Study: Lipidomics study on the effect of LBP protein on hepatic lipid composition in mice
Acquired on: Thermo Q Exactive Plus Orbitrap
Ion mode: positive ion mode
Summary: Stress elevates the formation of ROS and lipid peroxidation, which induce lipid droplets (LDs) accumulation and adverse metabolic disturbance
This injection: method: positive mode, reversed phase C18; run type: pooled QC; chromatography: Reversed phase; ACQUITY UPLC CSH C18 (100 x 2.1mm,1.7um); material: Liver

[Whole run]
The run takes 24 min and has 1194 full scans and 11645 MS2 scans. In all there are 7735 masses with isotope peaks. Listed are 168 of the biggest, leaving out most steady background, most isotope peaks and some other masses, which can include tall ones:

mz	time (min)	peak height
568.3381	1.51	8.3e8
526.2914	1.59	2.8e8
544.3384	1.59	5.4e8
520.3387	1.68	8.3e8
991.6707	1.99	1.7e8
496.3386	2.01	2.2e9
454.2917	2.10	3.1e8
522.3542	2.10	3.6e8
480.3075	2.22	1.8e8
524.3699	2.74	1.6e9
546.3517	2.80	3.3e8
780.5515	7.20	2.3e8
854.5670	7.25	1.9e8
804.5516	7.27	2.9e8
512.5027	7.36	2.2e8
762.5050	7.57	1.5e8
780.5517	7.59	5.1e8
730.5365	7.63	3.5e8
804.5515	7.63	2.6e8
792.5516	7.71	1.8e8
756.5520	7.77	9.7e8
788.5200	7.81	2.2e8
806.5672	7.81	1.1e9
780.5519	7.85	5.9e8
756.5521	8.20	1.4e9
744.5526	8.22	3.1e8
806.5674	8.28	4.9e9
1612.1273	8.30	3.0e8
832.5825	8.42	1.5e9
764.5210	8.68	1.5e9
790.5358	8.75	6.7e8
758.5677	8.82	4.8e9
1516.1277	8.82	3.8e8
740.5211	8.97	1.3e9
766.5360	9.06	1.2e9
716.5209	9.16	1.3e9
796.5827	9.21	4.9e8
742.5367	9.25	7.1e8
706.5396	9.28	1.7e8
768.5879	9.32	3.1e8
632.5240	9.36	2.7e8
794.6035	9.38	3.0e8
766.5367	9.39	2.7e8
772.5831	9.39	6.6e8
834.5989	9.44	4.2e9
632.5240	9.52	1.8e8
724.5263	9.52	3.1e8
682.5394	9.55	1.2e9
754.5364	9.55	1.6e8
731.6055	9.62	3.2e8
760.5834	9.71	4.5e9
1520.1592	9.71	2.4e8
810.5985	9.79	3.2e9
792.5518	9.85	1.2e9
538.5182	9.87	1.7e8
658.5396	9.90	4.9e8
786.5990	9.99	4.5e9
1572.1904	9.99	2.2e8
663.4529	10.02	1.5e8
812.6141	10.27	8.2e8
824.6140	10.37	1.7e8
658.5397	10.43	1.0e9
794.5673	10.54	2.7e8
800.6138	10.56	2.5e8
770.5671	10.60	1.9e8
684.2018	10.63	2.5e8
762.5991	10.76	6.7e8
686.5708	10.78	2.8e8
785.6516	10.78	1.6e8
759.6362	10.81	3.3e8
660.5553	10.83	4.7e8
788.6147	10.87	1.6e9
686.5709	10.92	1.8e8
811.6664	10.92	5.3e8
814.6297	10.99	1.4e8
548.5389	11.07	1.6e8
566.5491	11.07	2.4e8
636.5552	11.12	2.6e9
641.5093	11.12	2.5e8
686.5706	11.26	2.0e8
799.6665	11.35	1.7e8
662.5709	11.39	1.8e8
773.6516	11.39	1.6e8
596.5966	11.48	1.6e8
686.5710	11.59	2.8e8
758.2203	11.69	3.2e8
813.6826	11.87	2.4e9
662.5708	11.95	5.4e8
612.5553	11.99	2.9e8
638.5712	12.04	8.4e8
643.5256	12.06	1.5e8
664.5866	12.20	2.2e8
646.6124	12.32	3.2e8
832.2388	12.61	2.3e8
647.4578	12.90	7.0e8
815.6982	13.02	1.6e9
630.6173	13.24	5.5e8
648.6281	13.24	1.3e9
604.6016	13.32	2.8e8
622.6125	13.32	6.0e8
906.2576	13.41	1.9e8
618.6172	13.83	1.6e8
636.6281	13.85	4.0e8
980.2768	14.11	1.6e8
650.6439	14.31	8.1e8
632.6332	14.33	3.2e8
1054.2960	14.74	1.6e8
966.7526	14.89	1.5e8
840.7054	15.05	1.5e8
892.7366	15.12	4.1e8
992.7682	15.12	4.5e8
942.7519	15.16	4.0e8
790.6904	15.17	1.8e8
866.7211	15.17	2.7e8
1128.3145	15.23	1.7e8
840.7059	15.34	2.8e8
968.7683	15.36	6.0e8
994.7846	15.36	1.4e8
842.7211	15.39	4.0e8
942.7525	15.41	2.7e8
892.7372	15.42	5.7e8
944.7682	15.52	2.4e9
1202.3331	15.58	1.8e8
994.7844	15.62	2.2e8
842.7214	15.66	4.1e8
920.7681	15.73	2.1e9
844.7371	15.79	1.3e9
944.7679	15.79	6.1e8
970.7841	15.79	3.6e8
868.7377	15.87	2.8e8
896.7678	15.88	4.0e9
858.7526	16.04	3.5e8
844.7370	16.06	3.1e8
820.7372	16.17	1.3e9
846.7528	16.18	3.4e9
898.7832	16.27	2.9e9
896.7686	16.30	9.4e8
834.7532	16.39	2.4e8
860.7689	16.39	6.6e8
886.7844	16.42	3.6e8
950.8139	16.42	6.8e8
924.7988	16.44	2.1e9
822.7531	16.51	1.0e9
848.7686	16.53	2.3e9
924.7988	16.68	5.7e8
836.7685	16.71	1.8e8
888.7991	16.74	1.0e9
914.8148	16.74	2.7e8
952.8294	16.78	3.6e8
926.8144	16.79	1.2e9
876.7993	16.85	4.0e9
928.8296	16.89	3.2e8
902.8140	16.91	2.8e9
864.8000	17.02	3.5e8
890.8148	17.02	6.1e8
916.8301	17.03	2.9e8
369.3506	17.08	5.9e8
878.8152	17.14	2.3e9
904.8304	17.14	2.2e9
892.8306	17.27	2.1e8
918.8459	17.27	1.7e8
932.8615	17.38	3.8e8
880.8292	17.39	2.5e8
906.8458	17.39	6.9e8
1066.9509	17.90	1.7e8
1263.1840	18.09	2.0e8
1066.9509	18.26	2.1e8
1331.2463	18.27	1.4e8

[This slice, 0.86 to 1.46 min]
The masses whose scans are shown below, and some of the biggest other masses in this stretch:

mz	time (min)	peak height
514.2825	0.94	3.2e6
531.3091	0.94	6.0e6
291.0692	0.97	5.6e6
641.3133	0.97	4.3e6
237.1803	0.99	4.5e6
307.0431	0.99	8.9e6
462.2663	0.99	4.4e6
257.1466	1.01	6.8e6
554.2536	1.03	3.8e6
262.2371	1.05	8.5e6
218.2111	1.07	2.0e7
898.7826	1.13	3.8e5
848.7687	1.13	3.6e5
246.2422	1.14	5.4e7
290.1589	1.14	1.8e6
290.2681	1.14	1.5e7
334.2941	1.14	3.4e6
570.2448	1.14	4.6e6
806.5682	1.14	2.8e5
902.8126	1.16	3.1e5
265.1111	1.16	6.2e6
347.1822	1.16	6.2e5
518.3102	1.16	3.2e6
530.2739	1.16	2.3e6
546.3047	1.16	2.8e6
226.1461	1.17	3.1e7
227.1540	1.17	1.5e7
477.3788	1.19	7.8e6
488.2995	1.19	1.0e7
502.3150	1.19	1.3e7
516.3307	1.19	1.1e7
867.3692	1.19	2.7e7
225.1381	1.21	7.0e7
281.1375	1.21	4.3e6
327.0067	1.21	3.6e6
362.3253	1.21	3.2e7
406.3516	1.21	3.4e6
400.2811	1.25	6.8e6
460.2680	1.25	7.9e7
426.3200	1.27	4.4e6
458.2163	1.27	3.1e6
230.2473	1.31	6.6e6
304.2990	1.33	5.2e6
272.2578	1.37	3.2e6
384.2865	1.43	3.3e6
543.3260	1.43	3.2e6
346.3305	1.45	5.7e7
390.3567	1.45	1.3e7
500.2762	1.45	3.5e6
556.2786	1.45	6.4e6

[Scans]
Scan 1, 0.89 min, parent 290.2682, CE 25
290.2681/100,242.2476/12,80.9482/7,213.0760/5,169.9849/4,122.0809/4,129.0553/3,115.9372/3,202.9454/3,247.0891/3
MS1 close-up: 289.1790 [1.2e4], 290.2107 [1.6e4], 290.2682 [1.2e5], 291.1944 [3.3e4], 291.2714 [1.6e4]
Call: Ion formula probably C16H36NO3+.

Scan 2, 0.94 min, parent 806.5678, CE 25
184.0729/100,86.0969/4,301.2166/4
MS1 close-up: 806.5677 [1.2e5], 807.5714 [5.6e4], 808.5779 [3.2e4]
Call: PC 38:6, C46H80NO8P, [M+H]+; phosphatidylcholine by its class-specific fragments.
Fragment ions:
  184.0729 C5H15NO4P+

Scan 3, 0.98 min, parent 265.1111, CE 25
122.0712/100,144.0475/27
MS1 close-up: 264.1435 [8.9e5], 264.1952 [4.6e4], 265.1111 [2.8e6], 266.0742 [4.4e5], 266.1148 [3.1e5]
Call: The ion is C12H17N4OS+. Confidence 1.00. Likely class: Diazines.
Fragment ions:
  122.0712 C6H8N3+
  144.0475 C6H10NOS+

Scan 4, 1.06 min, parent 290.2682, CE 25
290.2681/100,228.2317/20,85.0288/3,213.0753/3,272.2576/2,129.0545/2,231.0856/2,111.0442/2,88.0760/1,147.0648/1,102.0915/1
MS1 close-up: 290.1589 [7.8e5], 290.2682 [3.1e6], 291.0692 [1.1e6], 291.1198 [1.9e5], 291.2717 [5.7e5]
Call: Ion formula probably C16H36NO3+. Confidence 0.90.
Fragment ions:
  85.0288 C4H5O2+
  88.0760 C4H10NO+
  228.2317 C14H30NO+ (loss of C2H6O2)
  272.2576 C16H34NO2+ (loss of H2O)
  290.2681 C16H36NO3+ precursor

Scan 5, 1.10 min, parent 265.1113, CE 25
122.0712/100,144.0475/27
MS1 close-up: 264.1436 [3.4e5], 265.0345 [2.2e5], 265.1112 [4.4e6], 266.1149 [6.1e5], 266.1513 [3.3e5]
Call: The ion is C12H17N4OS+. Confidence 1.00. Likely class: Diazines.
Fragment ions:
  122.0712 C6H8N3+
  144.0475 C6H10NOS+

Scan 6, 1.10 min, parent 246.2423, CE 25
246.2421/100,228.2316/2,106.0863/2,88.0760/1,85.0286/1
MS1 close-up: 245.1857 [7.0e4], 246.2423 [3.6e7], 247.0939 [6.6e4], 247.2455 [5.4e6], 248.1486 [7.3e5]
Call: The ion is C14H32NO2+. Confidence 1.00.
Fragment ions:
  228.2316 C14H30NO+ (loss of H2O)
  246.2421 C14H32NO2+ precursor

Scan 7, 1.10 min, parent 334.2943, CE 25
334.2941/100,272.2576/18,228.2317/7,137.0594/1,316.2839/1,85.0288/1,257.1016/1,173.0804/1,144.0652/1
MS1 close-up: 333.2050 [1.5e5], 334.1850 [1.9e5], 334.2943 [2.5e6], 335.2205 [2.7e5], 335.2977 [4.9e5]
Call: The ion is C18H40NO4+. Confidence 0.98.
Fragment ions:
  85.0288 C4H5O2+
  228.2317 C14H30NO+
  272.2576 C16H34NO2+ (loss of C2H6O2)
  316.2839 C18H38NO3+ (loss of H2O)
  334.2941 C18H40NO4+ precursor

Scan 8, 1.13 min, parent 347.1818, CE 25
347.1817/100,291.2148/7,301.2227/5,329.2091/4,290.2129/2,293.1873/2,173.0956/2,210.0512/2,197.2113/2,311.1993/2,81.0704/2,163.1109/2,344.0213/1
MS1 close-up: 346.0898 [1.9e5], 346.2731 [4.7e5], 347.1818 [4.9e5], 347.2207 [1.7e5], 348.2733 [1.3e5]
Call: The ion is C15H32KO6+. Another ion of the same compound would help confirm this.

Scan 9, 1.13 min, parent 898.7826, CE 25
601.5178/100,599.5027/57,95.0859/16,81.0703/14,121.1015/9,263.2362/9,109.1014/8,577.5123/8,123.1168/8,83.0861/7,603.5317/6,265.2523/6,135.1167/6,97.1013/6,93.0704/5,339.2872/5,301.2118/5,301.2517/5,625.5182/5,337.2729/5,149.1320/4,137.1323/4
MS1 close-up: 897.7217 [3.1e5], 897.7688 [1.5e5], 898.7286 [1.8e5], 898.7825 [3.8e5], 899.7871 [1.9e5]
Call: Ion C57H104NO6+, likely [M+NH4]+ of C57H100O6; structure open. Confidence 0.97. Likely class: Glycerolipids.
Fragment ions:
  81.0703 C6H9+
  83.0861 C6H11+
  93.0704 C7H9+
  95.0859 C7H11+
  97.1013 C7H13+
  109.1014 C8H13+
  121.1015 C9H13+
  123.1168 C9H15+
  135.1167 C10H15+
  137.1323 C10H17+
  149.1320 C11H17+
  265.2523 C18H33O+
  301.2517 C21H33O+
  337.2729 C21H37O3+
  599.5027 C39H67O4+
  601.5178 C39H69O4+
  625.5182 C41H69O4+

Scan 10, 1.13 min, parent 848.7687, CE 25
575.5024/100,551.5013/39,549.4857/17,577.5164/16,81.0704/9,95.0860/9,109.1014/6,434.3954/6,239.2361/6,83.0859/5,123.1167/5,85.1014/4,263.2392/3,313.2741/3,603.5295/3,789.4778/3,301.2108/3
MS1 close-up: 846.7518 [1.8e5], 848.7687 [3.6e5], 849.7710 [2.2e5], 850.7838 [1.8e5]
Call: triacylglycerol; TG 50:2; C53H98O6; [M+NH4]+. Only the total of carbons and double bonds is known.
Fragment ions:
  81.0704 C6H9+
  83.0859 C6H11+
  95.0860 C7H11+
  109.1014 C8H13+
  123.1167 C9H15+
  575.5024 C37H67O4+

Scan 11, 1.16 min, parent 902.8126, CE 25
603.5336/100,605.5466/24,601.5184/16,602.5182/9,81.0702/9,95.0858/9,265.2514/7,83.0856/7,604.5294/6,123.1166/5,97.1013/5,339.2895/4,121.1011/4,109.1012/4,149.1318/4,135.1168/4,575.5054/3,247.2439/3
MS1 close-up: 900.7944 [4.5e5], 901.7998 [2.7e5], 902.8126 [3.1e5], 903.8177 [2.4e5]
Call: Lipid: TG 54:3 (C57H104O6, [M+NH4]+). Sum composition; the individual chains are not resolved.
Fragment ions:
  81.0702 C6H9+
  83.0856 C6H11+
  95.0858 C7H11+
  97.1013 C7H13+
  109.1012 C8H13+
  121.1011 C9H13+
  123.1166 C9H15+
  339.2895 C21H39O3+
  601.5184 C39H69O4+
  603.5336 C39H71O4+
  604.5294 C38H70NO4+

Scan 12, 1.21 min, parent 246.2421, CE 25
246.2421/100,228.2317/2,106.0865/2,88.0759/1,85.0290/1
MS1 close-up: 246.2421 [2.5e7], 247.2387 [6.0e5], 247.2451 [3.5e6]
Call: The ion is C14H32NO2+. Confidence 1.00.
Fragment ions:
  228.2317 C14H30NO+ (loss of H2O)
  246.2421 C14H32NO2+ precursor

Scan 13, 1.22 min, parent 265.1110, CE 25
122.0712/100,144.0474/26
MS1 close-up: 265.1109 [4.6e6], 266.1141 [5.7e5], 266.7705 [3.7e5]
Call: The ion is C12H17N4OS+. Confidence 1.00. Likely class: Diazines.
Fragment ions:
  122.0712 C6H8N3+
  144.0474 C6H10NOS+

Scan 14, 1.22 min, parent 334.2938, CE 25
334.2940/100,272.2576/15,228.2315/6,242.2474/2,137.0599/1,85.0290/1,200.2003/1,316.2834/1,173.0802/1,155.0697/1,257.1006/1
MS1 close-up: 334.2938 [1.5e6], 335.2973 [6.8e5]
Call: The ion is C18H40NO4+. This scan alone may not settle the call.

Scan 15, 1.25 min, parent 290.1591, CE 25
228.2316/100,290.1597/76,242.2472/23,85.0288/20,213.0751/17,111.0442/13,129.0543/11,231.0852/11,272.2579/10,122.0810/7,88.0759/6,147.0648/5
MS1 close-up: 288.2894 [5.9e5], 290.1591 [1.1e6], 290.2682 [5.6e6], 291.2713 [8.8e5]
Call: The ion is C13H24NO6+. The spectrum may be mixed.

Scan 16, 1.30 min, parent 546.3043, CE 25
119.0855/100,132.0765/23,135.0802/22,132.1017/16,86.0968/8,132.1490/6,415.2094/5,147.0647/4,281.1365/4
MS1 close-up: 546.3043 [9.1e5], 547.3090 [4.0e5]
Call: Small ions: 132.1490 C6H18N3+, 119.0855 C9H11+, 86.0968 C5H12N+.

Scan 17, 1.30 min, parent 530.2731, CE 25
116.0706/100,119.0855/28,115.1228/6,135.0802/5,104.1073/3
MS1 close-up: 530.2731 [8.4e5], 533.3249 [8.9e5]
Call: Small ions: 119.0855 C9H11+, 116.0706 C5H10NO2+, 115.1228 C6H15N2+.

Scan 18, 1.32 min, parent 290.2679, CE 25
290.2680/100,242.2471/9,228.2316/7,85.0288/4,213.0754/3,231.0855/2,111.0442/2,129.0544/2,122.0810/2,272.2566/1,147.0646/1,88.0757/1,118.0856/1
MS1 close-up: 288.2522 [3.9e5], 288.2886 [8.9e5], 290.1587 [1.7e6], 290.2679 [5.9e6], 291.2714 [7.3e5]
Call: Ion formula probably C16H36NO3+.

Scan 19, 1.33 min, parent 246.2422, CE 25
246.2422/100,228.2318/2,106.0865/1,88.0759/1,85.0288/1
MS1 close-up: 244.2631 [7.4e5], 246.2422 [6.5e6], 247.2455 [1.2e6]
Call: The ion is C14H32NO2+. Confidence 1.00.
Fragment ions:
  228.2318 C14H30NO+ (loss of H2O)
  246.2422 C14H32NO2+ precursor

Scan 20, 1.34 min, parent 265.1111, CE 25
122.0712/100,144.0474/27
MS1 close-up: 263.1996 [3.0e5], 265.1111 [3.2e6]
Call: The ion is C12H17N4OS+. Confidence 1.00. Likely class: Diazines.
Fragment ions:
  122.0712 C6H8N3+
  144.0474 C6H10NOS+

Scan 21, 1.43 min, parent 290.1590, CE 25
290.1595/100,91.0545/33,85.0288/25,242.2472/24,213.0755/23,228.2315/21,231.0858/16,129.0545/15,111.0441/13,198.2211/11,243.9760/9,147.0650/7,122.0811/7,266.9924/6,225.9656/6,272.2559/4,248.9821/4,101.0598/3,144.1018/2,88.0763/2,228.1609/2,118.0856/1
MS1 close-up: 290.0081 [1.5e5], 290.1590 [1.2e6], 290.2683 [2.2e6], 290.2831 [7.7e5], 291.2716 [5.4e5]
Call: A weak lead: CAR 6:1;O2, C13H23NO6, [M+H]+. Confidence 0.63. The spectrum may be mixed.
Fragment ions:
  85.0288 C4H5O2+
  88.0763 C4H10NO+
  91.0545 C7H7+
  101.0598 C5H9O2+
  111.0441 C6H7O2+
  118.0856 C5H12NO2+
  122.0811 C4H12NO3+
  129.0545 C6H9O3+
  144.1018 C7H14NO2+
  147.0650 C6H11O4+
  213.0755 C10H13O5+
  231.0858 C10H15O6+ (loss of C3H9N)
  290.1595 C13H24NO6+ precursor

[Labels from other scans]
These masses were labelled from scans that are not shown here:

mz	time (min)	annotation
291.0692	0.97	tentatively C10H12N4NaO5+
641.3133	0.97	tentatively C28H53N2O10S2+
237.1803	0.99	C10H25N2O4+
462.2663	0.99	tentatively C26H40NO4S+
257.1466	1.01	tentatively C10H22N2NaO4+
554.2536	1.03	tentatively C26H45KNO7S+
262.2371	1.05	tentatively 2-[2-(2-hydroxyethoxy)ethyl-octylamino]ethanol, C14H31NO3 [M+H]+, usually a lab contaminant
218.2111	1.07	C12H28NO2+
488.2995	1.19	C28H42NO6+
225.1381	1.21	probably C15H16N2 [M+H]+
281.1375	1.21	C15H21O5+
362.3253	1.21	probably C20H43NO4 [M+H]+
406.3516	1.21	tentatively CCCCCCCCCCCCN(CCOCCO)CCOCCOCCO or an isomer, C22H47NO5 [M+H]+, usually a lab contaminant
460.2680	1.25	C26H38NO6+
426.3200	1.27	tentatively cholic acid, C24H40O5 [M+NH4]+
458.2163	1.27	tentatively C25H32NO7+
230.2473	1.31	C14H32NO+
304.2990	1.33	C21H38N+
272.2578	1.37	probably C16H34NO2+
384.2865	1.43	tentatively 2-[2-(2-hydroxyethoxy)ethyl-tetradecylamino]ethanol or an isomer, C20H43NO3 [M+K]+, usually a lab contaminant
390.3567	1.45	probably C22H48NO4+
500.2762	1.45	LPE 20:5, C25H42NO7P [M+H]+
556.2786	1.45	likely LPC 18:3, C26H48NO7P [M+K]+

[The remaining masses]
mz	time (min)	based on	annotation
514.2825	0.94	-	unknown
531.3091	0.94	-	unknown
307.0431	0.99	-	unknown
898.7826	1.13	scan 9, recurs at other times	probably C57H100O6 [M+NH4]+ (perhaps background, or a peak's tail)
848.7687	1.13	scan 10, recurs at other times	TG 50:2, C53H98O6 [M+NH4]+ (perhaps background, or a peak's tail)
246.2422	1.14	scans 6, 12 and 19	C14H32NO2+
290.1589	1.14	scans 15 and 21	tentatively CAR 6:1;O2, C13H23NO6 [M+H]+ (the spectrum may be mixed)
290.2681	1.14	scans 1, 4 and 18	tentatively C16H36NO3+
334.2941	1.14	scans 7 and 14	C18H40NO4+
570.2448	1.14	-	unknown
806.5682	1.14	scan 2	PC 38:6, C46H80NO8P [M+H]+
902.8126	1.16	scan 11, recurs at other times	TG 54:3, C57H104O6 [M+NH4]+ (perhaps background, or a peak's tail)
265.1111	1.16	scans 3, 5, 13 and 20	C12H17N4OS+
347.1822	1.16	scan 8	probably C15H32KO6+
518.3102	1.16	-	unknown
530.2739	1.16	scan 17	unknown
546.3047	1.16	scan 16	unknown
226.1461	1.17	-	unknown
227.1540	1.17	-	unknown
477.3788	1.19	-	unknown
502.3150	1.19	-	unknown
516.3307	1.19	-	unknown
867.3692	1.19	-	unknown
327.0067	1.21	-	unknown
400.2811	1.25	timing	probably [M+K]+ of the molecule that gives 362.3253 (C20H43NO4)
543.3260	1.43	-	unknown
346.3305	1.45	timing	probably [M+H]+ of the molecule that gives 384.2865 (C20H43NO3), usually a lab contaminant

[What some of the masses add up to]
- At 1.21 min, 2 masses probably come from one molecule, C20H43NO4: 362.3253 [M+H]+ and 400.2811 [M+K]+.
- At 1.43 min, 2 masses probably come from one molecule, tentatively 2-[2-(2-hydroxyethoxy)ethyl-tetradecylamino]ethanol or an isomer (C20H43NO3), usually a lab contaminant: 384.2865 [M+K]+ and 346.3305 [M+H]+.